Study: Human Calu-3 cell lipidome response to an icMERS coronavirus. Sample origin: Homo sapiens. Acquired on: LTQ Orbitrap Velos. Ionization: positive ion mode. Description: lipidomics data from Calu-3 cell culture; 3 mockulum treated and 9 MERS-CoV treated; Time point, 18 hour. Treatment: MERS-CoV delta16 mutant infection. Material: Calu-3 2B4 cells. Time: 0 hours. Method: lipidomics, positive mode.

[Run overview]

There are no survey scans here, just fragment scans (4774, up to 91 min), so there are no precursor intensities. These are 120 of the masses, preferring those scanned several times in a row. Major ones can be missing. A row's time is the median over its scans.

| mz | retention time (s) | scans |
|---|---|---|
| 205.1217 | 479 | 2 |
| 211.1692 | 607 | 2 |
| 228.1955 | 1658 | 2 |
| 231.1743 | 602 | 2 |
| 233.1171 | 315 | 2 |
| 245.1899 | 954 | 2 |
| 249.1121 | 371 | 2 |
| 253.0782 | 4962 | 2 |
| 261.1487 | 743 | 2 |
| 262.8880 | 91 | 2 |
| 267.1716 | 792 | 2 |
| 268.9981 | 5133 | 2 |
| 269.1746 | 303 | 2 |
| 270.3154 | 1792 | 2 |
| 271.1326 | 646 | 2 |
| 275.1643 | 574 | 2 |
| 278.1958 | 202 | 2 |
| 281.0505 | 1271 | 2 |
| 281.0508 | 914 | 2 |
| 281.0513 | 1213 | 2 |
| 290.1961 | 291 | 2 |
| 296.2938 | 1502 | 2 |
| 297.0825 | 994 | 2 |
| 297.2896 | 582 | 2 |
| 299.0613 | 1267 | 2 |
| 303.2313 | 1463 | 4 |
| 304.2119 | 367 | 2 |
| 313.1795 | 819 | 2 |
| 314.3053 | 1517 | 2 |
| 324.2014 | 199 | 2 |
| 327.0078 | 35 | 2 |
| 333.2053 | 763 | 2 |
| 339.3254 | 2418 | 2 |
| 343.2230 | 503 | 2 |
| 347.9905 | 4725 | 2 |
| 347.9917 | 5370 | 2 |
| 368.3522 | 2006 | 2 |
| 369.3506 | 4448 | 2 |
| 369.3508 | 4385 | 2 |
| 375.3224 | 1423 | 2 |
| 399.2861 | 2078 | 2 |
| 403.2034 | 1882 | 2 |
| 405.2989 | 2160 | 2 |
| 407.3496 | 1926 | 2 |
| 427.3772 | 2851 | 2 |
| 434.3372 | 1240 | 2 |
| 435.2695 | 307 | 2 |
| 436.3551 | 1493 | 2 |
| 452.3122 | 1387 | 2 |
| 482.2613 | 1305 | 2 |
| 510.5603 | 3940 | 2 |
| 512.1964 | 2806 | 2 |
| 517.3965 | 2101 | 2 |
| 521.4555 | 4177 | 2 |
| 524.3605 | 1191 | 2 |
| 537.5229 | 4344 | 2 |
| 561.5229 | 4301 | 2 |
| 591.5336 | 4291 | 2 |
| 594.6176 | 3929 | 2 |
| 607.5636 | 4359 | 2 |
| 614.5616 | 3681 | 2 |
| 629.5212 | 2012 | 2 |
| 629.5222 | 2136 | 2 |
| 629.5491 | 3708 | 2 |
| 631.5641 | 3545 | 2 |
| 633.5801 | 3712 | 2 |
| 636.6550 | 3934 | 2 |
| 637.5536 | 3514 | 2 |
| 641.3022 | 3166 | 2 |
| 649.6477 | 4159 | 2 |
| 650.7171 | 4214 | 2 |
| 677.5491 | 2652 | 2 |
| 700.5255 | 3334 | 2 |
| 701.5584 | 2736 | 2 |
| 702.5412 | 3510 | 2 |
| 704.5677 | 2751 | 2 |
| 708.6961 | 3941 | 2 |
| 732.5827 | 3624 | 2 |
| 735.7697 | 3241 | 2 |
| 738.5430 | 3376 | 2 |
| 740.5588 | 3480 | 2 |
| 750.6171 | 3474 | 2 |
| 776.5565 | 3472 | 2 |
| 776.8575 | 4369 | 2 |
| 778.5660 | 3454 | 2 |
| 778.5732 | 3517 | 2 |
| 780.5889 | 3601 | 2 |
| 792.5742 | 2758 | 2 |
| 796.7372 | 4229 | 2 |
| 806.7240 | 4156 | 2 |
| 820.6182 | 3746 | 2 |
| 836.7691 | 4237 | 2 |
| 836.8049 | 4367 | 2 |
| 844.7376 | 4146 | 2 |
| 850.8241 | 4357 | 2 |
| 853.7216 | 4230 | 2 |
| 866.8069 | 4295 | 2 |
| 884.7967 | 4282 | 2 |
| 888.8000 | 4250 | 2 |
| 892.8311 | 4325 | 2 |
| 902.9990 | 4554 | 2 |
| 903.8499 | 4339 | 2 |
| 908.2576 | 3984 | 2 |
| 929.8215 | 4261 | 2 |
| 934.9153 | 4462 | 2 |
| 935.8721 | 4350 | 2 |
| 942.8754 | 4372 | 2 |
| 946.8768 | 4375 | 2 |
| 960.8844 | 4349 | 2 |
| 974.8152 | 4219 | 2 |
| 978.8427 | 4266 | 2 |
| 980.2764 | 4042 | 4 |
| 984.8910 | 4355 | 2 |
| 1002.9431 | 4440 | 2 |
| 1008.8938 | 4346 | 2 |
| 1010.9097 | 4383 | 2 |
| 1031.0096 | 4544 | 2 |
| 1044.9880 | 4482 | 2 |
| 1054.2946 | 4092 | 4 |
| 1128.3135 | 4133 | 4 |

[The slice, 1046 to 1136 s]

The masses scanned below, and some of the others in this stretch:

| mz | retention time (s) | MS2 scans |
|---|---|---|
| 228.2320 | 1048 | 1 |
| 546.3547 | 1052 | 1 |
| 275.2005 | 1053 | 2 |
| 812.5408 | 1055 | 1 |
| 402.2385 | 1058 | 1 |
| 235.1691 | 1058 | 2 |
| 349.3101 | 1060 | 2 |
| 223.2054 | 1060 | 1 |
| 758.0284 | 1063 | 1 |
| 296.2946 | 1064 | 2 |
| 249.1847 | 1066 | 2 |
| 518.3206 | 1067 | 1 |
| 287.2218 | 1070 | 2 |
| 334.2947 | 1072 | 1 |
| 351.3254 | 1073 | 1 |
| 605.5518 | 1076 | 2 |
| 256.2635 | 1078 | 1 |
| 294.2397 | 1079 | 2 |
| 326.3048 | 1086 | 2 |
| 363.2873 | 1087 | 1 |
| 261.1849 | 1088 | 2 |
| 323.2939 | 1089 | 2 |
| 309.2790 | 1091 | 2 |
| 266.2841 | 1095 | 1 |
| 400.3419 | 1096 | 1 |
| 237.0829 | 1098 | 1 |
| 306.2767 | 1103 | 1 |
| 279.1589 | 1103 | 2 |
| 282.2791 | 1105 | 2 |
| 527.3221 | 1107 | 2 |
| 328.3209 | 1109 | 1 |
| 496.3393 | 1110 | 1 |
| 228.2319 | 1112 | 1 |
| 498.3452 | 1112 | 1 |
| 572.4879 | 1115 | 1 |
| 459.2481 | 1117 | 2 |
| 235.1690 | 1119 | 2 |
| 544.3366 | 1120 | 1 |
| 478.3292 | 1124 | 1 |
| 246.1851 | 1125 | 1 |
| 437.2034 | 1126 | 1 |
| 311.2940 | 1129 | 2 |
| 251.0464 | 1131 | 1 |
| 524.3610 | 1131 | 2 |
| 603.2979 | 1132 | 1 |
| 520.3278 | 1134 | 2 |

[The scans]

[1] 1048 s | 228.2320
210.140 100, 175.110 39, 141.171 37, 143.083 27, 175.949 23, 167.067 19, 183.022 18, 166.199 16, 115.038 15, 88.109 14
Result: Best ion formula, uncertain: C14H30NO+. This scan alone may not settle the call. Some main peaks are unassigned, so the spectrum may be mixed.

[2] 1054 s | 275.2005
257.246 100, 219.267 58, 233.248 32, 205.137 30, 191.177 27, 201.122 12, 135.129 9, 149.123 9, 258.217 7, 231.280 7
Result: Composition C18H27O2+; not identified further. This scan alone may not settle the call. Some main peaks are unassigned, so the spectrum may be mixed.

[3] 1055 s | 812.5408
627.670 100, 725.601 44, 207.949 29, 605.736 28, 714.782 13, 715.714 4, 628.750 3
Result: Best ion formula, uncertain: C44H79NO10P+. This scan alone may not settle the call. Some main peaks are unassigned, so the spectrum may be mixed.

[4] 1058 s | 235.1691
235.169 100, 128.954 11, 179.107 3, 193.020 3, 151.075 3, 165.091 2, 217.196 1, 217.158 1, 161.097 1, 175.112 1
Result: C15H23O2+; most likely C15H22O2 as [M+H]+. No structure assigned.

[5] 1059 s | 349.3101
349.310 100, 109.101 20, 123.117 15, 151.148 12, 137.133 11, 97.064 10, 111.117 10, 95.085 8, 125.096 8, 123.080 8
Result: Composition C23H41O2+; not identified further. (p = 0.97).
Assigned peaks:
95.085: C7H11+
97.064: C6H9O+
109.101: C8H13+
111.117: C8H15+
123.080: C8H11O+
123.117: C9H15+
125.096: C8H13O+
137.133: C10H17+
151.148: C11H19+ (loss of C12H22O2)
349.310: precursor

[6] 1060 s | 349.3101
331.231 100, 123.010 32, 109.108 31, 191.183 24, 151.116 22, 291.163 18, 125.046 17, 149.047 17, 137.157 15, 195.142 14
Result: Composition C23H41O2+; not identified further. This scan alone may not settle the call. Some main peaks are unassigned, so the spectrum may be mixed.

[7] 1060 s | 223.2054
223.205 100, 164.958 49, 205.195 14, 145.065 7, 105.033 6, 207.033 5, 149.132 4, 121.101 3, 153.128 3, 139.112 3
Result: C15H27O+; most likely C15H26O as [M+H]+. No structure assigned.

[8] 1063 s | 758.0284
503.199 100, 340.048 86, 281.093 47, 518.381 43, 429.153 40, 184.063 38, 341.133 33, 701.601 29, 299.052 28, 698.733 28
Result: Reads as siloxane background ion. This scan alone may not settle the call. (p = 0.93)

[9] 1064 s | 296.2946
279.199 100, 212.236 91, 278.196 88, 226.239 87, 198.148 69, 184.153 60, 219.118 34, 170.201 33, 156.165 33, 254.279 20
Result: Composition C19H38NO+; not identified further. This scan alone may not settle the call. Some main peaks are unassigned, so the spectrum may be mixed.

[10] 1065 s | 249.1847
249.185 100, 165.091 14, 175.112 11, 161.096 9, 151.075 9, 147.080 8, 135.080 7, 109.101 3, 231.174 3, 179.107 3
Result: C16H25O2+; most likely C16H24O2 as [M+H]+. No structure assigned. (p = 0.96). Likely class: Organooxygen compounds.
Assigned peaks:
109.101: C8H13+ (loss of C8H12O2)
135.080: C9H11O+ (loss of C7H14O)
147.080: C10H11O+ (loss of C6H14O)
151.075: C9H11O2+ (loss of C7H14)
161.096: C11H13O+ (loss of C5H12O)
165.091: C10H13O2+ (loss of C6H12)
175.112: C12H15O+ (loss of C4H10O)
179.107: C11H15O2+ (loss of C5H10)
231.174: C16H23O+ (loss of H2O)
249.185: precursor

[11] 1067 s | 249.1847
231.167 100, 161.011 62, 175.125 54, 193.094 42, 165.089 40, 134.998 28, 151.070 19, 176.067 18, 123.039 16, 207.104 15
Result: Composition C16H25O2+; not identified further. This scan alone may not settle the call. Some main peaks are unassigned, so the spectrum may be mixed.

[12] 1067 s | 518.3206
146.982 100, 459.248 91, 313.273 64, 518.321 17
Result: A weak lead: LPC 16:0, C24H50NO7P, [M+Na]+. (p = 0.64).
Assigned peaks:
146.982: C2H5NaO4P+
313.273: C19H37O3+
459.248: C21H41NaO7P+ (loss of C3H9N)
518.321: precursor

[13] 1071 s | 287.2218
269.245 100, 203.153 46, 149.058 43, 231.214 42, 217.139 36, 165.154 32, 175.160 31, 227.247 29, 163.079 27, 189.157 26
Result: Composition C16H31O4+; not identified further. This scan alone may not settle the call. Some main peaks are unassigned, so the spectrum may be mixed.

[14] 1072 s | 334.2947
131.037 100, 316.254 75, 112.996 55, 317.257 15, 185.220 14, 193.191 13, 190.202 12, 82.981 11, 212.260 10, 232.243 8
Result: Best ion formula, uncertain: C18H40NO4+.

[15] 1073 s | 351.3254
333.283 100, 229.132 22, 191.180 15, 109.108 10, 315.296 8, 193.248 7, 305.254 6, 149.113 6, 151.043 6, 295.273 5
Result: Best ion formula, uncertain: C23H43O2+. This scan alone may not settle the call. Some main peaks are unassigned, so the spectrum may be mixed.

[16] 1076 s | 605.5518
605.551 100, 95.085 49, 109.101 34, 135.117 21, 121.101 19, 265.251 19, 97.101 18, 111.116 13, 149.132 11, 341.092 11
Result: C39H73O4+; most likely C39H74O5 as [M+H-H2O]+. No structure assigned. (p = 0.95). Likely class: Glycerolipids.
Assigned peaks:
95.085: C7H11+
97.101: C7H13+
109.101: C8H13+
111.116: C8H15+
121.101: C9H13+
135.117: C10H15+
149.132: C11H17+
605.551: precursor

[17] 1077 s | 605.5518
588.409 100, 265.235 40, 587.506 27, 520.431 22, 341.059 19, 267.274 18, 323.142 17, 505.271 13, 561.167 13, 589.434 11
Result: Composition C39H73O4+; not identified further. This scan alone may not settle the call. Some main peaks are unassigned, so the spectrum may be mixed.

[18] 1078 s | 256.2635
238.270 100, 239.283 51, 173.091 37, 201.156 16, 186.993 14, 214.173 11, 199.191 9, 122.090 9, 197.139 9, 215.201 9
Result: Best ion formula, uncertain: C16H34NO+. This scan alone may not settle the call. Some main peaks are unassigned, so the spectrum may be mixed.

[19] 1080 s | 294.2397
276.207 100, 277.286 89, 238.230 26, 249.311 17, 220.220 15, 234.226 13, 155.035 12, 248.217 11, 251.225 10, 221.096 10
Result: Composition C16H33NNaO2+; not identified further. This ion alone may not settle the call.

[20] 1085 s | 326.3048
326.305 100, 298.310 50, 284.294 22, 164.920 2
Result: Composition C20H40NO2+; not identified further. (p = 1.00).
Assigned peaks:
284.294: C18H38NO+ (loss of C2H2O)
298.310: C19H40NO+ (loss of CO)
326.305: precursor

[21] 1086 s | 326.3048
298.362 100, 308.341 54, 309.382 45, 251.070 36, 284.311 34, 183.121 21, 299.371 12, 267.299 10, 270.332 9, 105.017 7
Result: Best ion formula, uncertain: C20H40NO2+. Some main peaks are unassigned, so the spectrum may be mixed.

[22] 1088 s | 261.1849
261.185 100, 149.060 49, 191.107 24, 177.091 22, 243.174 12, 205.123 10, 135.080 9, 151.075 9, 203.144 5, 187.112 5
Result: C17H25O2+; most likely C17H24O2 as [M+H]+. No structure assigned. (p = 0.84).
Assigned peaks:
135.080: C9H11O+ (loss of C8H14O)
149.060: C9H9O2+ (loss of C8H16)
151.075: C9H11O2+ (loss of C8H14)
177.091: C11H13O2+ (loss of C6H12)
187.112: C13H15O+ (loss of C4H10O)
191.107: C12H15O2+ (loss of C5H10)
203.144: C14H19O+ (loss of C3H6O)
205.123: C13H17O2+ (loss of C4H8)
243.174: C17H23O+ (loss of H2O)
261.185: precursor

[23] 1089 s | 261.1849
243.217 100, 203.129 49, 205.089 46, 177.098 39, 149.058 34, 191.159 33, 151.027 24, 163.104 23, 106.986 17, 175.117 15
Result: Composition C17H25O2+; not identified further. This scan alone may not settle the call. Some main peaks are unassigned, so the spectrum may be mixed.

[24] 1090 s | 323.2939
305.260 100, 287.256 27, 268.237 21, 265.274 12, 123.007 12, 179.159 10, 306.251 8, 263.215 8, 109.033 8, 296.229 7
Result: Best ion formula, uncertain: C21H39O2+. This scan alone may not settle the call. Some main peaks are unassigned, so the spectrum may be mixed.

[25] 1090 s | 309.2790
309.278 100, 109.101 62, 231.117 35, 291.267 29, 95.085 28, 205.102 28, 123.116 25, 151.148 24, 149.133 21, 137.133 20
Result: Composition C20H37O2+; not identified further. (p = 1.00).
Assigned peaks:
95.085: C7H11+
109.101: C8H13+
123.116: C9H15+ (loss of C11H22O2)
137.133: C10H17+ (loss of C10H20O2)
149.133: C11H17+ (loss of C9H20O2)
151.148: C11H19+ (loss of C9H18O2)
291.267: C20H35O+ (loss of H2O)
309.278: precursor

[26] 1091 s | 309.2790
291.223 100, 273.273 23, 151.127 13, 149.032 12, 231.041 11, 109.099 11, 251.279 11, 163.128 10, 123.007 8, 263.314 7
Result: Composition C20H37O2+; not identified further. This scan alone may not settle the call. Some main peaks are unassigned, so the spectrum may be mixed.

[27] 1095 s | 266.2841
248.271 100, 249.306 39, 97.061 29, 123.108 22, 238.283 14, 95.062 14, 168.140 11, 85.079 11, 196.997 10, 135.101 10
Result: Best ion formula, uncertain: C18H36N+. This scan alone may not settle the call.

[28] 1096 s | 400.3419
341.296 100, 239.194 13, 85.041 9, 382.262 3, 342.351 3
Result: Composition C23H46NO4+; not identified further. This scan alone may not settle the call.

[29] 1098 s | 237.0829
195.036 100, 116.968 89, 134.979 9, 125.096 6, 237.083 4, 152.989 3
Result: Reads as inorganic or metal-containing ion. (p = 0.93)

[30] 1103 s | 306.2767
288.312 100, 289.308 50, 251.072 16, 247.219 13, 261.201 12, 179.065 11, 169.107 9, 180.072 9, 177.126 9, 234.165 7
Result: Best ion formula, uncertain: C18H37NNaO+. This ion alone may not settle the call. Some main peaks are unassigned, so the spectrum may be mixed.

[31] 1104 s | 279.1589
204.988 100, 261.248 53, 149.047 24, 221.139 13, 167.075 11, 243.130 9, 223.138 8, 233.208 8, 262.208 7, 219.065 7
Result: Composition C16H23O4+; not identified further. This scan alone may not settle the call. Some main peaks are unassigned, so the spectrum may be mixed.

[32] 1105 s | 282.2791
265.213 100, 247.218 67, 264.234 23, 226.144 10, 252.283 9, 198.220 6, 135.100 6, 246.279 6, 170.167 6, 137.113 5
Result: Best ion formula, uncertain: C18H36NO+. This scan alone may not settle the call. Some main peaks are unassigned, so the spectrum may be mixed.

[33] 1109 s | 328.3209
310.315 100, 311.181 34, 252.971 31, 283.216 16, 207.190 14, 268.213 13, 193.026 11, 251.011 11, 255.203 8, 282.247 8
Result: Best ion formula, uncertain: C20H42NO2+.

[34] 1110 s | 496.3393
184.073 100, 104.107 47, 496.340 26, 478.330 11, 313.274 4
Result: lysophosphatidylcholine; LPC 16:0; C24H50NO7P; [M+H]+. The spectrum gives chain length, not branching or attachment site.
Assigned peaks:
104.107: C5H14NO+
184.073: C5H15NO4P+
478.330: C24H49NO6P+ (loss of H2O)
496.340: precursor

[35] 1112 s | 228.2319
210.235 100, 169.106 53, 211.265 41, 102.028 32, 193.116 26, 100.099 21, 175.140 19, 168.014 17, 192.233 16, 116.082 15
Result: Best ion formula, uncertain: C14H30NO+. This scan alone may not settle the call. Some main peaks are unassigned, so the spectrum may be mixed.

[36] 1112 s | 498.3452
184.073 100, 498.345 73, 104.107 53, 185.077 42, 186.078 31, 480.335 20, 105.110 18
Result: Best ion formula, uncertain: C24H51NO7P+. What was isolated is the M+2 isotope of that ion. (p = 0.86)

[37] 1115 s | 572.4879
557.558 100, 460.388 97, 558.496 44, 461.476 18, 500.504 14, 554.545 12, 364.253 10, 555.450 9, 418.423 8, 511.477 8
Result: Best ion formula, uncertain: C33H66NO6+. This scan alone may not settle the call.

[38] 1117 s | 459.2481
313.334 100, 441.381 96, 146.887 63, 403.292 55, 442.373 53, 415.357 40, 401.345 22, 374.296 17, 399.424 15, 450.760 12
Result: Best ion formula, uncertain: C21H41NaO7P+. This scan alone may not settle the call. Some main peaks are unassigned, so the spectrum may be mixed.

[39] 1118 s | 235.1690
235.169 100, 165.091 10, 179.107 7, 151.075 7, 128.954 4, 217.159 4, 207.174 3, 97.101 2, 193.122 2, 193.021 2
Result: Composition C15H23O2+; not identified further. (p = 1.00).
Assigned peaks:
97.101: C7H13+ (loss of C8H10O2)
151.075: C9H11O2+ (loss of C6H12)
165.091: C10H13O2+ (loss of C5H10)
179.107: C11H15O2+ (loss of C4H8)
193.122: C12H17O2+ (loss of C3H6)
207.174: C14H23O+ (loss of CO)
217.159: C15H21O+ (loss of H2O)
235.169: precursor

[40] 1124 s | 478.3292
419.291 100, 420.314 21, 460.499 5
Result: Composition C24H49NO6P+; not identified further. (p = 0.90). Likely class: Glycerophospholipids. This scan alone may not settle the call.
Assigned peaks:
419.291: C22H44O5P+ (loss of C2H5NO)

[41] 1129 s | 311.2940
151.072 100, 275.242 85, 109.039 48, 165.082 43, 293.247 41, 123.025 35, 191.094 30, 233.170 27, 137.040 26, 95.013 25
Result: Best ion formula, uncertain: C20H39O2+. Some main peaks are unassigned, so the spectrum may be mixed.

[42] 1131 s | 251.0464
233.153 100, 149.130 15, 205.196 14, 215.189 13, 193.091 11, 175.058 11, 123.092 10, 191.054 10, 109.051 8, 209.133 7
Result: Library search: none. No confident formula.

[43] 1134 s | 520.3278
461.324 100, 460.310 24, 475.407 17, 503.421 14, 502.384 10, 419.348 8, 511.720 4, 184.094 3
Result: A weak lead: LPC 16:0, C24H50NO7P, [M+Na]+. What was isolated is the M+2 isotope of that ion. (p = 0.53)

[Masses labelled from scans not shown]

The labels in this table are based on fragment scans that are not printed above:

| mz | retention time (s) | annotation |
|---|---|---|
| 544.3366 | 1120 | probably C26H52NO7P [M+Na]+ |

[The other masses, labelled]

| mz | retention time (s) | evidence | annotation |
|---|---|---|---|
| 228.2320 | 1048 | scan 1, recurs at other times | tentatively C14H30NO+ (the spectrum may be mixed) (perhaps background, or a peak's tail) |
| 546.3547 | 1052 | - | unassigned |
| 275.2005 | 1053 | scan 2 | probably C18H27O2+ (the spectrum may be mixed) |
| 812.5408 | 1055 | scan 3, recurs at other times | tentatively C44H79NO10P+ (the spectrum may be mixed) (perhaps background, or a peak's tail) |
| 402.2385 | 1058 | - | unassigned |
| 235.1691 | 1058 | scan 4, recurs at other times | probably C15H22O2 [M+H]+ (perhaps background, or a peak's tail) |
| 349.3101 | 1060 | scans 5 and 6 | C23H41O2+ |
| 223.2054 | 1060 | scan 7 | probably C15H26O [M+H]+ |
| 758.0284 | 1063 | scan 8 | probably a siloxane background ion |
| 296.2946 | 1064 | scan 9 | probably C19H38NO+ (the spectrum may be mixed) |
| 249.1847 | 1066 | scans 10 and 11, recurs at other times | probably C16H24O2 [M+H]+ (perhaps background, or a peak's tail) |
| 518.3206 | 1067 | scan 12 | tentatively LPC 16:0, C24H50NO7P [M+Na]+ |
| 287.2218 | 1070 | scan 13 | probably C16H31O4+ (the spectrum may be mixed) |
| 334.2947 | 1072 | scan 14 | tentatively C18H40NO4+ |
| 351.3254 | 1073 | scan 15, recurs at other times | tentatively C23H43O2+ (the spectrum may be mixed) (perhaps background, or a peak's tail) |
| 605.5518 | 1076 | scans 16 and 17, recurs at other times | probably C39H74O5 [M+H-H2O]+ (perhaps background, or a peak's tail) |
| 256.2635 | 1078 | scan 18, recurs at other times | tentatively C16H34NO+ (the spectrum may be mixed) (perhaps background, or a peak's tail) |
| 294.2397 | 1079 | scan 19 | probably C16H33NNaO2+ |
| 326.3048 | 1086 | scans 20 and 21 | C20H40NO2+ |
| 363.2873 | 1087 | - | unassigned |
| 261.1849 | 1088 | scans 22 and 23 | probably C17H24O2 [M+H]+ |
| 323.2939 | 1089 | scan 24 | tentatively C21H39O2+ (the spectrum may be mixed) |
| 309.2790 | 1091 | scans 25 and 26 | C20H37O2+ |
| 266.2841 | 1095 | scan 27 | tentatively C18H36N+ |
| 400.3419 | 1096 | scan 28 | probably C23H46NO4+ |
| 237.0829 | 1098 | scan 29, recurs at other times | probably an inorganic or metal-containing ion (perhaps background, or a peak's tail) |
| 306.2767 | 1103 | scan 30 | tentatively C18H37NNaO+ (the spectrum may be mixed) |
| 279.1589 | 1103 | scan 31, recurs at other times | probably C16H23O4+ (the spectrum may be mixed) (perhaps background, or a peak's tail) |
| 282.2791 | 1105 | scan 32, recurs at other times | tentatively C18H36NO+ (the spectrum may be mixed) (perhaps background, or a peak's tail) |
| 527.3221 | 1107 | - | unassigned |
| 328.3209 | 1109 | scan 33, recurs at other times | tentatively C20H42NO2+ (perhaps background, or a peak's tail) |
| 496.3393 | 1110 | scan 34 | LPC 16:0, C24H50NO7P [M+H]+ |
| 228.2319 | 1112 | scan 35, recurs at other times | tentatively C14H30NO+ (the spectrum may be mixed) (perhaps background, or a peak's tail) |
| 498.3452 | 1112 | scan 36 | perhaps an isotope peak of C24H51NO7P+ |
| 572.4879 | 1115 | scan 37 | tentatively C33H66NO6+ |
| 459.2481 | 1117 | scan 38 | tentatively C21H41NaO7P+ (the spectrum may be mixed) |
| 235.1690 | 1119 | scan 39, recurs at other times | C15H23O2+ (perhaps background, or a peak's tail) |
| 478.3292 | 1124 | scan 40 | probably C24H49NO6P+ |
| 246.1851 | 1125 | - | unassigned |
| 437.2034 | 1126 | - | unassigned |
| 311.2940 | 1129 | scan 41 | tentatively C20H39O2+ (the spectrum may be mixed) |
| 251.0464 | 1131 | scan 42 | unassigned |
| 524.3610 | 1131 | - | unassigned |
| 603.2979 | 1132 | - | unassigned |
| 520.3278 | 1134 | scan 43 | perhaps an isotope peak of C24H50NNaO7P+ |